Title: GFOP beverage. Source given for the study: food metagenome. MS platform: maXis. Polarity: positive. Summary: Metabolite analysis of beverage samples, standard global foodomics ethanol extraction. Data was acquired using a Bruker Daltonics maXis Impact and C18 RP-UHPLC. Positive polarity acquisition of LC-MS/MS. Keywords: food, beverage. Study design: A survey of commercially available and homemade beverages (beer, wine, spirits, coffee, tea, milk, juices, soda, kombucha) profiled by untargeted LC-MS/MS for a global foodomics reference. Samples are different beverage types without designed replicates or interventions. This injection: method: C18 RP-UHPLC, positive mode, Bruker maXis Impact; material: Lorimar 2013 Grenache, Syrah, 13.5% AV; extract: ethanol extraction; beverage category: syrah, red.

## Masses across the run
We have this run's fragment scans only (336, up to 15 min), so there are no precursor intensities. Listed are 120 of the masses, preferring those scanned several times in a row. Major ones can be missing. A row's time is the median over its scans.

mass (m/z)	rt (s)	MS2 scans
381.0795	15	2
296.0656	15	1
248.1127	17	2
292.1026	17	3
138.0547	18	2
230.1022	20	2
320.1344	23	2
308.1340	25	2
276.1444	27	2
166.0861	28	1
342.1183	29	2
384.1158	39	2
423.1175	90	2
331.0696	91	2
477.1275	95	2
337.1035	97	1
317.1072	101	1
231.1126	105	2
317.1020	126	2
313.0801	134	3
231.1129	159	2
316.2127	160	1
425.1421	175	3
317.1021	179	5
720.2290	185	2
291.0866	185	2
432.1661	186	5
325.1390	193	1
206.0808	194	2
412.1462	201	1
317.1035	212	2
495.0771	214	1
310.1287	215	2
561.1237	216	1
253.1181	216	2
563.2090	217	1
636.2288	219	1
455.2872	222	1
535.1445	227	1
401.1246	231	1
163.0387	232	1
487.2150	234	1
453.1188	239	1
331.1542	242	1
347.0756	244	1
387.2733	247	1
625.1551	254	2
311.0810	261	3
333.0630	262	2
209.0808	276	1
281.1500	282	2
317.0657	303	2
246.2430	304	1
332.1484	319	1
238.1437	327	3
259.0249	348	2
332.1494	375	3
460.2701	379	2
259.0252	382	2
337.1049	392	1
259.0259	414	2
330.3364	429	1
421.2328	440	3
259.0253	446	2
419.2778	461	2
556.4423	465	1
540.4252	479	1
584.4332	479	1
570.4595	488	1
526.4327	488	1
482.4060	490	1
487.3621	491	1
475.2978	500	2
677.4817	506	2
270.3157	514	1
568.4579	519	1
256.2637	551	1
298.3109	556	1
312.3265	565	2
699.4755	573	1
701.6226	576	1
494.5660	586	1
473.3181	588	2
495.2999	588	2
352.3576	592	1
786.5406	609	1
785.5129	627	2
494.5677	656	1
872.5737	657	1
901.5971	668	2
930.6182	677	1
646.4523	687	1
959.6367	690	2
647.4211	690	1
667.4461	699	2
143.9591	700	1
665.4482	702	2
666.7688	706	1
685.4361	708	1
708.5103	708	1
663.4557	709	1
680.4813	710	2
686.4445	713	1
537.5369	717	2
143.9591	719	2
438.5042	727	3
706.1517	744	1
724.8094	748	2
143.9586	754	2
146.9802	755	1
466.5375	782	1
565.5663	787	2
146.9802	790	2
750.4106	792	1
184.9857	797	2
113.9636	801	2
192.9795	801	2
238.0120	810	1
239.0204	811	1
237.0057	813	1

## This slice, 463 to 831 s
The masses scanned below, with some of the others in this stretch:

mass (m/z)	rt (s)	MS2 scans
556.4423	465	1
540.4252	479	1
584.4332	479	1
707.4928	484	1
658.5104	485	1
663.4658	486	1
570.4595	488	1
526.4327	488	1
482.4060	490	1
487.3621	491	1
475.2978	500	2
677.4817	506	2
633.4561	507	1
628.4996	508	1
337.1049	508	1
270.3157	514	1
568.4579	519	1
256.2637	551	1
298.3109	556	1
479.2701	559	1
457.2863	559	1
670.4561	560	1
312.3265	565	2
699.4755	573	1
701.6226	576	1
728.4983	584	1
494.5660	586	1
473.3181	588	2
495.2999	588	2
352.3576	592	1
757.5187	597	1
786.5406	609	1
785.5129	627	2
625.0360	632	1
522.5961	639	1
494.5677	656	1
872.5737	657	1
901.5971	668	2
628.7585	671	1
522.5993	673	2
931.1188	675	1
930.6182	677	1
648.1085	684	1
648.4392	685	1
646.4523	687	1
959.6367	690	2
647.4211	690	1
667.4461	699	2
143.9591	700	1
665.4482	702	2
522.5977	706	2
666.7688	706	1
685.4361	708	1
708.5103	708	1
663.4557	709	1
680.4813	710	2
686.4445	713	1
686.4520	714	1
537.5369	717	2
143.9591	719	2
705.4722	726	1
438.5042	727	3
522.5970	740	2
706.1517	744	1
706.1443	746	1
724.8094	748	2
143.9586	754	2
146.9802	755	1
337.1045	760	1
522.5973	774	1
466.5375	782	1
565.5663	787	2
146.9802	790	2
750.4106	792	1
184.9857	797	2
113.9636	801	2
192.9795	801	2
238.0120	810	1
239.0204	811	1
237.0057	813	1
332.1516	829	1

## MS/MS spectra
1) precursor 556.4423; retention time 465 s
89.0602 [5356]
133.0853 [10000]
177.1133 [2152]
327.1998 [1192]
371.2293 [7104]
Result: The ion is C28H62NO9+. (p = 1.00).
Peak assignments:
89.0602 = C4H9O2+
133.0853 = C6H13O3+
177.1133 = C11H15NO+•
327.1998 = C14H31O8+
371.2293 = C16H35O9+ loss of C12H27N

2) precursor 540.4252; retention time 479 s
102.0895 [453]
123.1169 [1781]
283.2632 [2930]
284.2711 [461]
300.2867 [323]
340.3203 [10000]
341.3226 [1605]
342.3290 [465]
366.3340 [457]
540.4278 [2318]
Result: Likely formula C31H57NO6 ([M+H]+, ion C31H58NO6+). (p = 0.81). Likely class: Fatty Acyls.
Peak assignments:
123.1169 = C9H15+
283.2632 = C18H35O2+
340.3203 = C21H42NO2+
366.3340 = C23H44NO2+ loss of C8H14O4
540.4278 = C31H58NO6+ precursor
Structure candidates for C31H57NO6 [M+H]+, most likely first:
0.23 CCCCCCCCCCCCCCCC(=O)OCCN1C(C)(C)CC(OC(=O)CCC(=O)O)CC1(C)C (in silico)
0.77 other

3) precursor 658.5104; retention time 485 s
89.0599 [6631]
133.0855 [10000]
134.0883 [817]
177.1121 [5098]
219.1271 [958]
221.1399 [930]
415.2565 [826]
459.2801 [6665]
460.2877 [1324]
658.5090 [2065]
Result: Likely formula C33H68O11 ([M+NH4]+, ion C33H72NO11+). (p = 0.92). Likely class: Organooxygen compounds.
Peak assignments:
89.0599 = C4H9O2+
133.0855 = C6H13O3+
177.1121 = C8H17O4+
459.2801 = C20H43O11+ loss of C13H29N
658.5090 = C33H72NO11+ precursor
Structure candidates for C33H68O11 [M+NH4]+, most likely first:
0.13 CCCCCCCCCCCC(C)OCCOCCOCCOCCOCCOCCOCCOCCOCCOCCO
0.11 C13-Alcohol-10-ethoxylate, CCCCCCCCCCCCCOCCOCCOCCOCCOCCOCCOCCOCCOCCOCCO
0.76 other

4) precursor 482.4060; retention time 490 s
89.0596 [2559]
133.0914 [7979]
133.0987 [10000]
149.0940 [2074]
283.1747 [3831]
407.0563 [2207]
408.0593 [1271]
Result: The ion is C25H56NO7+. This scan alone may not settle the call. Much of the strong signal is not assigned to this ion.

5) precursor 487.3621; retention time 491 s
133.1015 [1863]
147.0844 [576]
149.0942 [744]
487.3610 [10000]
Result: Likely formula C25H52O7 ([M+Na]+, ion C25H52NaO7+). This ion alone may not settle the call. (p = 0.74).
Peak assignments:
133.1015 = C10H13+
487.3610 = C25H52NaO7+ precursor

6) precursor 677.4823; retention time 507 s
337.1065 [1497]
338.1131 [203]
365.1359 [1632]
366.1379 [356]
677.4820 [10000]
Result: Tentative composition C34H70NaO11+. This ion alone may not settle the call.

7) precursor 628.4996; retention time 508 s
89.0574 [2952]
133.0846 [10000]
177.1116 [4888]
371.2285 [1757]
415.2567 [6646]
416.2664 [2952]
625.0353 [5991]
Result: Tentative composition C32H70NO10+. This scan alone may not settle the call.

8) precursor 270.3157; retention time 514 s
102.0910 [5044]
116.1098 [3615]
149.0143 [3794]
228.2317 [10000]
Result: The ion is C18H40N+.

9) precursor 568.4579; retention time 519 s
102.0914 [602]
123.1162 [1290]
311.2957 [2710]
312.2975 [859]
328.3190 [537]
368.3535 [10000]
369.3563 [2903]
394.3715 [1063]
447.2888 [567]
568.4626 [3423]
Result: Likely formula C33H61NO6 ([M+H]+, ion C33H62NO6+). (p = 0.85).
Peak assignments:
102.0914 = C5H12NO+
123.1162 = C9H15+
311.2957 = C20H39O2+
328.3190 = C20H42NO2+
368.3535 = C23H46NO2+
568.4626 = C33H62NO6+ precursor
Structure candidates for C33H61NO6 [M+H]+, most likely first:
0.21 CCCCCCCCCCCCCCCCCC(=O)OCCN1C(C)(C)CC(OC(=O)CCC(=O)O)CC1(C)C (in silico)
0.79 other

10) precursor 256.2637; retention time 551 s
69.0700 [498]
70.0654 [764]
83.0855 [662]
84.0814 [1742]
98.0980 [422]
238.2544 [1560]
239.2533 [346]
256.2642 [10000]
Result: Likely formula C16H33NO ([M+H]+, ion C16H34NO+). (p = 0.99).
Peak assignments:
69.0700 = C5H9+ loss of C11H25NO
70.0654 = C4H8N+ loss of C12H26O
83.0855 = C6H11+ loss of C10H23NO
84.0814 = C5H10N+ loss of C11H24O
238.2544 = C16H32N+ loss of H2O
256.2642 = C16H34NO+ precursor

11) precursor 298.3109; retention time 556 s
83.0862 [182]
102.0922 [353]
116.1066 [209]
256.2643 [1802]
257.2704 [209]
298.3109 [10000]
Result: [M+H]+ of C19H39NO; a weak lead is N-ethylheptadecanamide, CCCCCCCCCCCCCCCCC(=O)NCC or something close to it. (p = 0.51).
Peak assignments:
83.0862 = C6H11+
102.0922 = C5H12NO+ loss of C14H28
116.1066 = C6H14NO+ loss of C13H26
256.2643 = C16H34NO+ loss of C3H6
298.3109 = C19H40NO+ precursor

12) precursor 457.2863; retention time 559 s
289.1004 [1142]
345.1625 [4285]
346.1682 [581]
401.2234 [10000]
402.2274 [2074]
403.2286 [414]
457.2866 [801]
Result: Likely formula C28H41O3P ([M+H]+, ion C28H42O3P+). (p = 0.70).
Peak assignments:
289.1004 = C16H18O3P+ loss of C12H24
345.1625 = C20H26O3P+ loss of C8H16
401.2234 = C24H34O3P+ loss of C4H8
457.2866 = C28H42O3P+ precursor
Structure candidates for C28H41O3P [M+H]+, most likely first:
0.27 CC(C)(C)c1cc(C(C)(C)C)c2op(O)oc3c(C(C)(C)C)cc(C(C)(C)C)cc3c2c1
0.73 other

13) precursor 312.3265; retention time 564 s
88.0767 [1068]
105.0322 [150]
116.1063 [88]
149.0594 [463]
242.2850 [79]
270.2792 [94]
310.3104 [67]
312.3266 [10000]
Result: Likely formula C20H41NO ([M+H]+, ion C20H42NO+). (p = 0.92).
Peak assignments:
88.0767 = C4H10NO+
116.1063 = C6H14NO+ loss of C14H28
242.2850 = C16H36N+ loss of C4H6O
270.2792 = C17H36NO+ loss of C3H6
312.3266 = C20H42NO+ precursor
Structure candidates for C20H41NO [M+H]+, most likely first:
0.06 N-hexadecylbutanamide, CCCCCCCCCCCCCCCCNC(=O)CCC
0.04 4-hexadecylmorpholine, CCCCCCCCCCCCCCCCN1CCOCC1
0.04 N-hexadecyl-2-methylpropanamide, CCCCCCCCCCCCCCCCNC(=O)C(C)C
0.86 other

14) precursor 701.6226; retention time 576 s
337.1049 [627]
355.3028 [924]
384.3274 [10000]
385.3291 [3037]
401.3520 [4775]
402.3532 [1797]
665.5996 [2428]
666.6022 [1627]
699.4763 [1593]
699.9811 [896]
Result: Tentative composition C44H81N2O4+. (p = 0.67).
Peak assignments:
384.3274 = C26H42NO+
401.3520 = C26H45N2O+
665.5996 = C44H77N2O2+ loss of 2 H2O
666.6022 = C44H78N2O2+•
Structure candidates for C44H80N2O4 [M+H]+, most likely first:
0.28 CCCCCCC(O)CCCCCCCCCCC(=O)NCc1cccc(CNC(=O)CCCCCCCCCCC(O)CCCCCC)c1
0.17 CCCCCCC(O)CCCCCCCCCCC(=O)NCc1ccc(CNC(=O)CCCCCCCCCCC(O)CCCCCC)cc1
0.03 CCCCCCCC(O)CCCCCCCCCC(=O)NCc1cccc(CNC(=O)CCCCCCCCCC(O)CCCCCCC)c1
0.52 other

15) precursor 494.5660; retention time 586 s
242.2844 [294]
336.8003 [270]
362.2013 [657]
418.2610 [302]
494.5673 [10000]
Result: Tentative composition C34H72N+.

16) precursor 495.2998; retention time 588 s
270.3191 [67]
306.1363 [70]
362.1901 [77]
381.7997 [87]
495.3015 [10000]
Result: The ion is C29H45NaO3P+. This ion alone may not settle the call.

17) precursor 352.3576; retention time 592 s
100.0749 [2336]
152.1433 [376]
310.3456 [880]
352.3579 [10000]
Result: The ion is C23H46NO+. (p = 0.97).
Peak assignments:
100.0749 = C5H10NO+
152.1433 = C10H18N+
310.3456 = C21H44N+ loss of C2H2O
352.3579 = C23H46NO+ precursor
Structure candidates for C23H45NO [M+H]+, most likely first:
0.11 4-octadecyliminopentan-2-one, CCCCCCCCCCCCCCCCCCN=C(C)CC(C)=O
0.89 other

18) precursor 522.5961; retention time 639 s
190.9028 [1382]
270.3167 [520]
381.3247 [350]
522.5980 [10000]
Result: Tentative composition C36H76N+.

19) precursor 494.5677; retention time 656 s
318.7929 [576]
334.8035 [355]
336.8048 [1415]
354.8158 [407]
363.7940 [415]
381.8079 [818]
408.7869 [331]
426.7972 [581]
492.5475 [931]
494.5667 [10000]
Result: Reads as inorganic or metal-containing ion. (p = 0.80)

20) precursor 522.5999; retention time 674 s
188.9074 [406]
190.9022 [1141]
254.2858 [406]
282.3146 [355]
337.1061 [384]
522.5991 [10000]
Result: Tentative composition C36H76N+. This scan alone may not settle the call.

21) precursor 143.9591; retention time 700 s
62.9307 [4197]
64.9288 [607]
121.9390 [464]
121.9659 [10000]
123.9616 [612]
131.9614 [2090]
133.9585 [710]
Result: Reads as inorganic or metal-containing ion. (p = 0.80)

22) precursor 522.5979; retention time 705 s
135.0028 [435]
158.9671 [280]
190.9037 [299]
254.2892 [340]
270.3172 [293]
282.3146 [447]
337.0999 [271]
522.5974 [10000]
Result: The ion is C36H76N+.

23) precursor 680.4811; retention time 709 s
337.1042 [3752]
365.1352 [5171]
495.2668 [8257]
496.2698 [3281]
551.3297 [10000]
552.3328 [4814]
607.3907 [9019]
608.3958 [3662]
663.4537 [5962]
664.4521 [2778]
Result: Tentative composition C42H67NO4P+. (p = 0.86).
Peak assignments:
495.2668 = C30H40O4P+ loss of C12H27N
551.3297 = C34H48O4P+ loss of C8H19N
607.3907 = C38H56O4P+ loss of C4H11N
663.4537 = C42H64O4P+ loss of NH3
664.4521 = C41H63NO4P+ loss of CH4

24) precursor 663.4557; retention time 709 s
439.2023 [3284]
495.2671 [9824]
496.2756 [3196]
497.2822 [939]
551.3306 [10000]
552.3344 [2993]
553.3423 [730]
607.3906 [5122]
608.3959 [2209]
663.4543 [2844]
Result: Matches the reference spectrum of Tris(2,4-di-tert-butylphenyl)phosphate. Formula C42H63O4P, ion [M+H]+, structure CC(C)(C)c1ccc(OP(=O)(Oc2ccc(C(C)(C)C)cc2C(C)(C)C)Oc2ccc(C(C)(C)C)cc2C(C)(C)C)c(C(C)(C)C)c1.
Peak assignments:
439.2023 = C26H32O4P+
495.2671 = C30H40O4P+ loss of C12H24
496.2756 = C30H41O4P+•
551.3306 = C34H48O4P+ loss of C8H16
607.3906 = C38H56O4P+ loss of C4H8
663.4543 = C42H64O4P+ precursor

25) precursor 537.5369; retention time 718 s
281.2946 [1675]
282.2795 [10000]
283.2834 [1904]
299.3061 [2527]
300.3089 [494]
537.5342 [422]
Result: [M+H]+ of C34H68N2O2; a weak lead is N-[2-(hexadecanoylamino)ethyl]hexadecanamide, CCCCCCCCCCCCCCCC(=O)NCCNC(=O)CCCCCCCCCCCCCCC or something close to it. (p = 0.68). Likely class: Fatty Acyls.
Peak assignments:
281.2946 = C18H37N2+
282.2795 = C18H36NO+
299.3061 = C18H39N2O+
537.5342 = C34H69N2O2+ precursor

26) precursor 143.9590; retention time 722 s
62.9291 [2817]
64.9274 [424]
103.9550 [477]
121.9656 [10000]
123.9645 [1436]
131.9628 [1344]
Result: Reads as inorganic or metal-containing ion. (p = 0.80)

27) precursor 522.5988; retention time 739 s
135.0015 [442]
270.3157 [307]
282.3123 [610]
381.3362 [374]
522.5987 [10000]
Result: Tentative composition C36H76N+. This scan alone may not settle the call.

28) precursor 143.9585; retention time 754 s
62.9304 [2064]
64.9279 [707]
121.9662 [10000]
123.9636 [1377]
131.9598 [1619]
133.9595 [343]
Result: Reads as inorganic or metal-containing ion. (p = 0.80)

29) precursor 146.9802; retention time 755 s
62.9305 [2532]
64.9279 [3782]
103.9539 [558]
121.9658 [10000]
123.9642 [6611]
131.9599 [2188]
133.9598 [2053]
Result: Reads as inorganic or metal-containing ion. (p = 0.80)

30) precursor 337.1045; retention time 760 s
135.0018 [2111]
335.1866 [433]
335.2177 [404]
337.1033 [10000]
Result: Tentative composition C18H18NaO5+.

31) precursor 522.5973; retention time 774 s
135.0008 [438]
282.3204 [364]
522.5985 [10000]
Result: Tentative composition C36H76N+. This scan alone may not settle the call.

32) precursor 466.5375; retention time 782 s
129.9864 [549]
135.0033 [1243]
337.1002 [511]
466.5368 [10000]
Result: Tentative composition C32H68N+. This scan alone may not settle the call.

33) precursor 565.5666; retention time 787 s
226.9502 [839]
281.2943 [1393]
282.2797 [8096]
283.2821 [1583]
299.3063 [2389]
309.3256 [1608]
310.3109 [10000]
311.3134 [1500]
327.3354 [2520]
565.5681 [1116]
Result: [M+H]+ of C36H72N2O2; a weak lead is N-[2-(hexadecanoylamino)ethyl]octadecanamide, CCCCCCCCCCCCCCCCCC(=O)NCCNC(=O)CCCCCCCCCCCCCCC or something close to it. (p = 0.52).
Peak assignments:
281.2943 = C18H37N2+
282.2797 = C18H36NO+
299.3063 = C18H39N2O+
309.3256 = C20H41N2+
310.3109 = C20H40NO+
327.3354 = C20H43N2O+
565.5681 = C36H73N2O2+ precursor
Structure candidates for C36H72N2O2 [M+H]+, most likely first:
0.45 N-[2-(hexadecanoylamino)ethyl]octadecanamide, CCCCCCCCCCCCCCCCCC(=O)NCCNC(=O)CCCCCCCCCCCCCCC
0.55 other

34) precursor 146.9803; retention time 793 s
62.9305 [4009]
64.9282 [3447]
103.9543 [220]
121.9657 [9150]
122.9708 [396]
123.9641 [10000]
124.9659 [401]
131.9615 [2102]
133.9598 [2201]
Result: Reads as inorganic or metal-containing ion. (p = 0.80)

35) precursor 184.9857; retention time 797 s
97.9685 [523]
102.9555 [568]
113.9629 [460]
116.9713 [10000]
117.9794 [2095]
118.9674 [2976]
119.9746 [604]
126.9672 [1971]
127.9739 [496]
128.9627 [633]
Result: Reads as inorganic or metal-containing ion. (p = 0.80)

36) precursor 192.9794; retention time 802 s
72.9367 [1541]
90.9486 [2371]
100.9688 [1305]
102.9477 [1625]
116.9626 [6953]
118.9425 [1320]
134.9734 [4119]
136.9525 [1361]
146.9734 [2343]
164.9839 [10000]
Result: Reads as inorganic or metal-containing ion. (p = 0.80)

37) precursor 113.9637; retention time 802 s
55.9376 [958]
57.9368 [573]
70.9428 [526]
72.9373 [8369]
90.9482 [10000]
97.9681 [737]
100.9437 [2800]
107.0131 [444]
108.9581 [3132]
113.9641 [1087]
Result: Reads as inorganic or metal-containing ion. (p = 0.80)

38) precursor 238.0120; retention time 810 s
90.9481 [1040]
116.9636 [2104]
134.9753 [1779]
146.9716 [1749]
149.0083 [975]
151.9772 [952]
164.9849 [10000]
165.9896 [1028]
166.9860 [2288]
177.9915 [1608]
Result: Reads as inorganic or metal-containing ion. (p = 0.80)

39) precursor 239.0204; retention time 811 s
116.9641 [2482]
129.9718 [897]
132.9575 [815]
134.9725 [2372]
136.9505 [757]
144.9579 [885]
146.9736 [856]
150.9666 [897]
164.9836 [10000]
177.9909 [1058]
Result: Reads as inorganic or metal-containing ion. (p = 0.80)

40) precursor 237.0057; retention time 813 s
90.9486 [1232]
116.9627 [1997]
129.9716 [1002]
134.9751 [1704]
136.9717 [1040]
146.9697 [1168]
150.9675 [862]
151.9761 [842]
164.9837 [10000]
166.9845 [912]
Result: Reads as inorganic or metal-containing ion. (p = 0.80)

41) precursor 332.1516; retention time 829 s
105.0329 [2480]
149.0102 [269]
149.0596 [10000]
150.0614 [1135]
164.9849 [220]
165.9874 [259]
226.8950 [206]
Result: Likely Diethylene glycol dibenzoate, O=C(OCCOCCOC(=O)c1ccccc1)c1ccccc1 or a close isomer (C18H18O5, [M+NH4]+). (p = 0.89).
Peak assignments:
105.0329 = C7H5O+
149.0596 = C9H9O2+ loss of C9H13NO3
Structure candidates for C18H18O5 [M+NH4]+, most likely first:
0.49 Diethylene glycol dibenzoate, O=C(OCCOCCOC(=O)c1ccccc1)c1ccccc1
0.51 other

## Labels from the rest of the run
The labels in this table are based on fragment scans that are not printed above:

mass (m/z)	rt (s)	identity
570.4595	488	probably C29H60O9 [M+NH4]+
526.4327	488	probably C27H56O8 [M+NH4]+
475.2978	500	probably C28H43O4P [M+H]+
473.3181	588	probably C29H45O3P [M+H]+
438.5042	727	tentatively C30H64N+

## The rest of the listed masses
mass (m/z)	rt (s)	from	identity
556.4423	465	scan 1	C28H62NO9+
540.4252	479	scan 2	probably C31H57NO6 [M+H]+
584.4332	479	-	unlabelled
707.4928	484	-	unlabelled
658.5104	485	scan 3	probably C33H68O11 [M+NH4]+
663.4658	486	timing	probably [M+Na]+ of the molecule that gives 658.5104 (C33H68O11)
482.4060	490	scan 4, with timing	probably [M+NH4]+ of the molecule that gives 487.3621 (C25H52O7)
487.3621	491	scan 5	probably C25H52O7 [M+Na]+
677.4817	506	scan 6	tentatively C34H70NaO11+
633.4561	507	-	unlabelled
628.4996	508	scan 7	tentatively C32H70NO10+
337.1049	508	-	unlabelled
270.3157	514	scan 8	probably C18H40N+
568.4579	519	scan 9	probably C33H61NO6 [M+H]+
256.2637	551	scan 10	probably C16H33NO [M+H]+
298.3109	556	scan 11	tentatively N-ethylheptadecanamide or an isomer, C19H39NO [M+H]+, usually a lab contaminant
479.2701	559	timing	probably [M+Na]+ of the molecule that gives 457.2863 (C28H41O3P)
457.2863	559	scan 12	probably C28H41O3P [M+H]+
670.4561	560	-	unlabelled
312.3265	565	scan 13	probably C20H41NO [M+H]+
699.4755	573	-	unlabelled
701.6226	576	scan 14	tentatively C44H81N2O4+
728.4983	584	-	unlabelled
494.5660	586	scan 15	tentatively C34H72N+
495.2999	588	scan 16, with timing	probably [M+Na]+ of the molecule that gives 473.3181 (C29H45O3P)
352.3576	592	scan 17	C23H46NO+
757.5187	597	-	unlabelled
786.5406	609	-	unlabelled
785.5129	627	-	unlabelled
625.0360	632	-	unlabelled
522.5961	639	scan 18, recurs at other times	tentatively C36H76N+ (perhaps background, or a peak's tail)
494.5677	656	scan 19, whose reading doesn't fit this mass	unlabelled
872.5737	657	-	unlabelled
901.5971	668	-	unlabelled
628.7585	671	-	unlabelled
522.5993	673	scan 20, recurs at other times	tentatively C36H76N+ (perhaps background, or a peak's tail)
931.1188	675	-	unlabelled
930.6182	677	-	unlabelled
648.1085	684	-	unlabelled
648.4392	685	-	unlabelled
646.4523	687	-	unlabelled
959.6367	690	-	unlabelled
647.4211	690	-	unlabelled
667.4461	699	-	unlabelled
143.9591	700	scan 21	probably an inorganic or metal-containing ion
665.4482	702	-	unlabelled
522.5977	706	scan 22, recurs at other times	probably C36H76N+ (perhaps background, or a peak's tail)
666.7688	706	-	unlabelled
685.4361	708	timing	probably [M+Na]+ of the molecule that gives 663.4557 (putatively Tris(2,4-di-tert-butylphenyl)phosphate), usually a lab contaminant
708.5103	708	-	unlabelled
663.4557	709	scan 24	putatively Tris(2,4-di-tert-butylphenyl)phosphate, C42H63O4P [M+H]+, usually a lab contaminant
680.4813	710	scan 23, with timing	probably [M+NH4]+ of the molecule that gives 663.4557 (putatively Tris(2,4-di-tert-butylphenyl)phosphate), usually a lab contaminant
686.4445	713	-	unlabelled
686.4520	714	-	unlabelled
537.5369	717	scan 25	tentatively N-[2-(hexadecanoylamino)ethyl]hexadecanamide or an isomer, C34H68N2O2 [M+H]+, usually a lab contaminant
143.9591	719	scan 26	probably an inorganic or metal-containing ion
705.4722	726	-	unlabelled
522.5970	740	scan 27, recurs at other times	tentatively C36H76N+ (perhaps background, or a peak's tail)
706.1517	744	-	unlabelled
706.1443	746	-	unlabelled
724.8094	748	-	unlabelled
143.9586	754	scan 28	probably an inorganic or metal-containing ion
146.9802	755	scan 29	probably an inorganic or metal-containing ion
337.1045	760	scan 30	tentatively C18H18NaO5+
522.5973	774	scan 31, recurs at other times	tentatively C36H76N+ (perhaps background, or a peak's tail)
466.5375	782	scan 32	tentatively C32H68N+
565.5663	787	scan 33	tentatively N-[2-(hexadecanoylamino)ethyl]octadecanamide or an isomer, C36H72N2O2 [M+H]+, usually a lab contaminant
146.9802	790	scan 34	probably an inorganic or metal-containing ion
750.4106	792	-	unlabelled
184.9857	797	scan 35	probably an inorganic or metal-containing ion
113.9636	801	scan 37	probably an inorganic or metal-containing ion
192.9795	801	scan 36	probably an inorganic or metal-containing ion
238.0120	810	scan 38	probably an inorganic or metal-containing ion
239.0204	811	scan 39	probably an inorganic or metal-containing ion
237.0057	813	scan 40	probably an inorganic or metal-containing ion
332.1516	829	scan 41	likely Diethylene glycol dibenzoate or an isomer, C18H18O5 [M+NH4]+, usually a lab contaminant

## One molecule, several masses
- At 485 s, 2 masses probably come from one molecule, C33H68O11: 658.5104 [M+NH4]+ and 663.4658 [M+Na]+.
- At 491 s, 2 masses probably come from one molecule, C25H52O7: 487.3621 [M+Na]+ and 482.4060 [M+NH4]+.
- At 559 s, 2 masses probably come from one molecule, C28H41O3P: 457.2863 [M+H]+ and 479.2701 [M+Na]+.
- At 588 s, 2 masses probably come from one molecule, C29H45O3P: 473.3181 [M+H]+ and 495.2999 [M+Na]+.
- At 709 s, 3 masses probably come from one molecule, putatively Tris(2,4-di-tert-butylphenyl)phosphate (C42H63O4P), usually a lab contaminant: 663.4557 [M+H]+, 685.4361 [M+Na]+ and 680.4813 [M+NH4]+.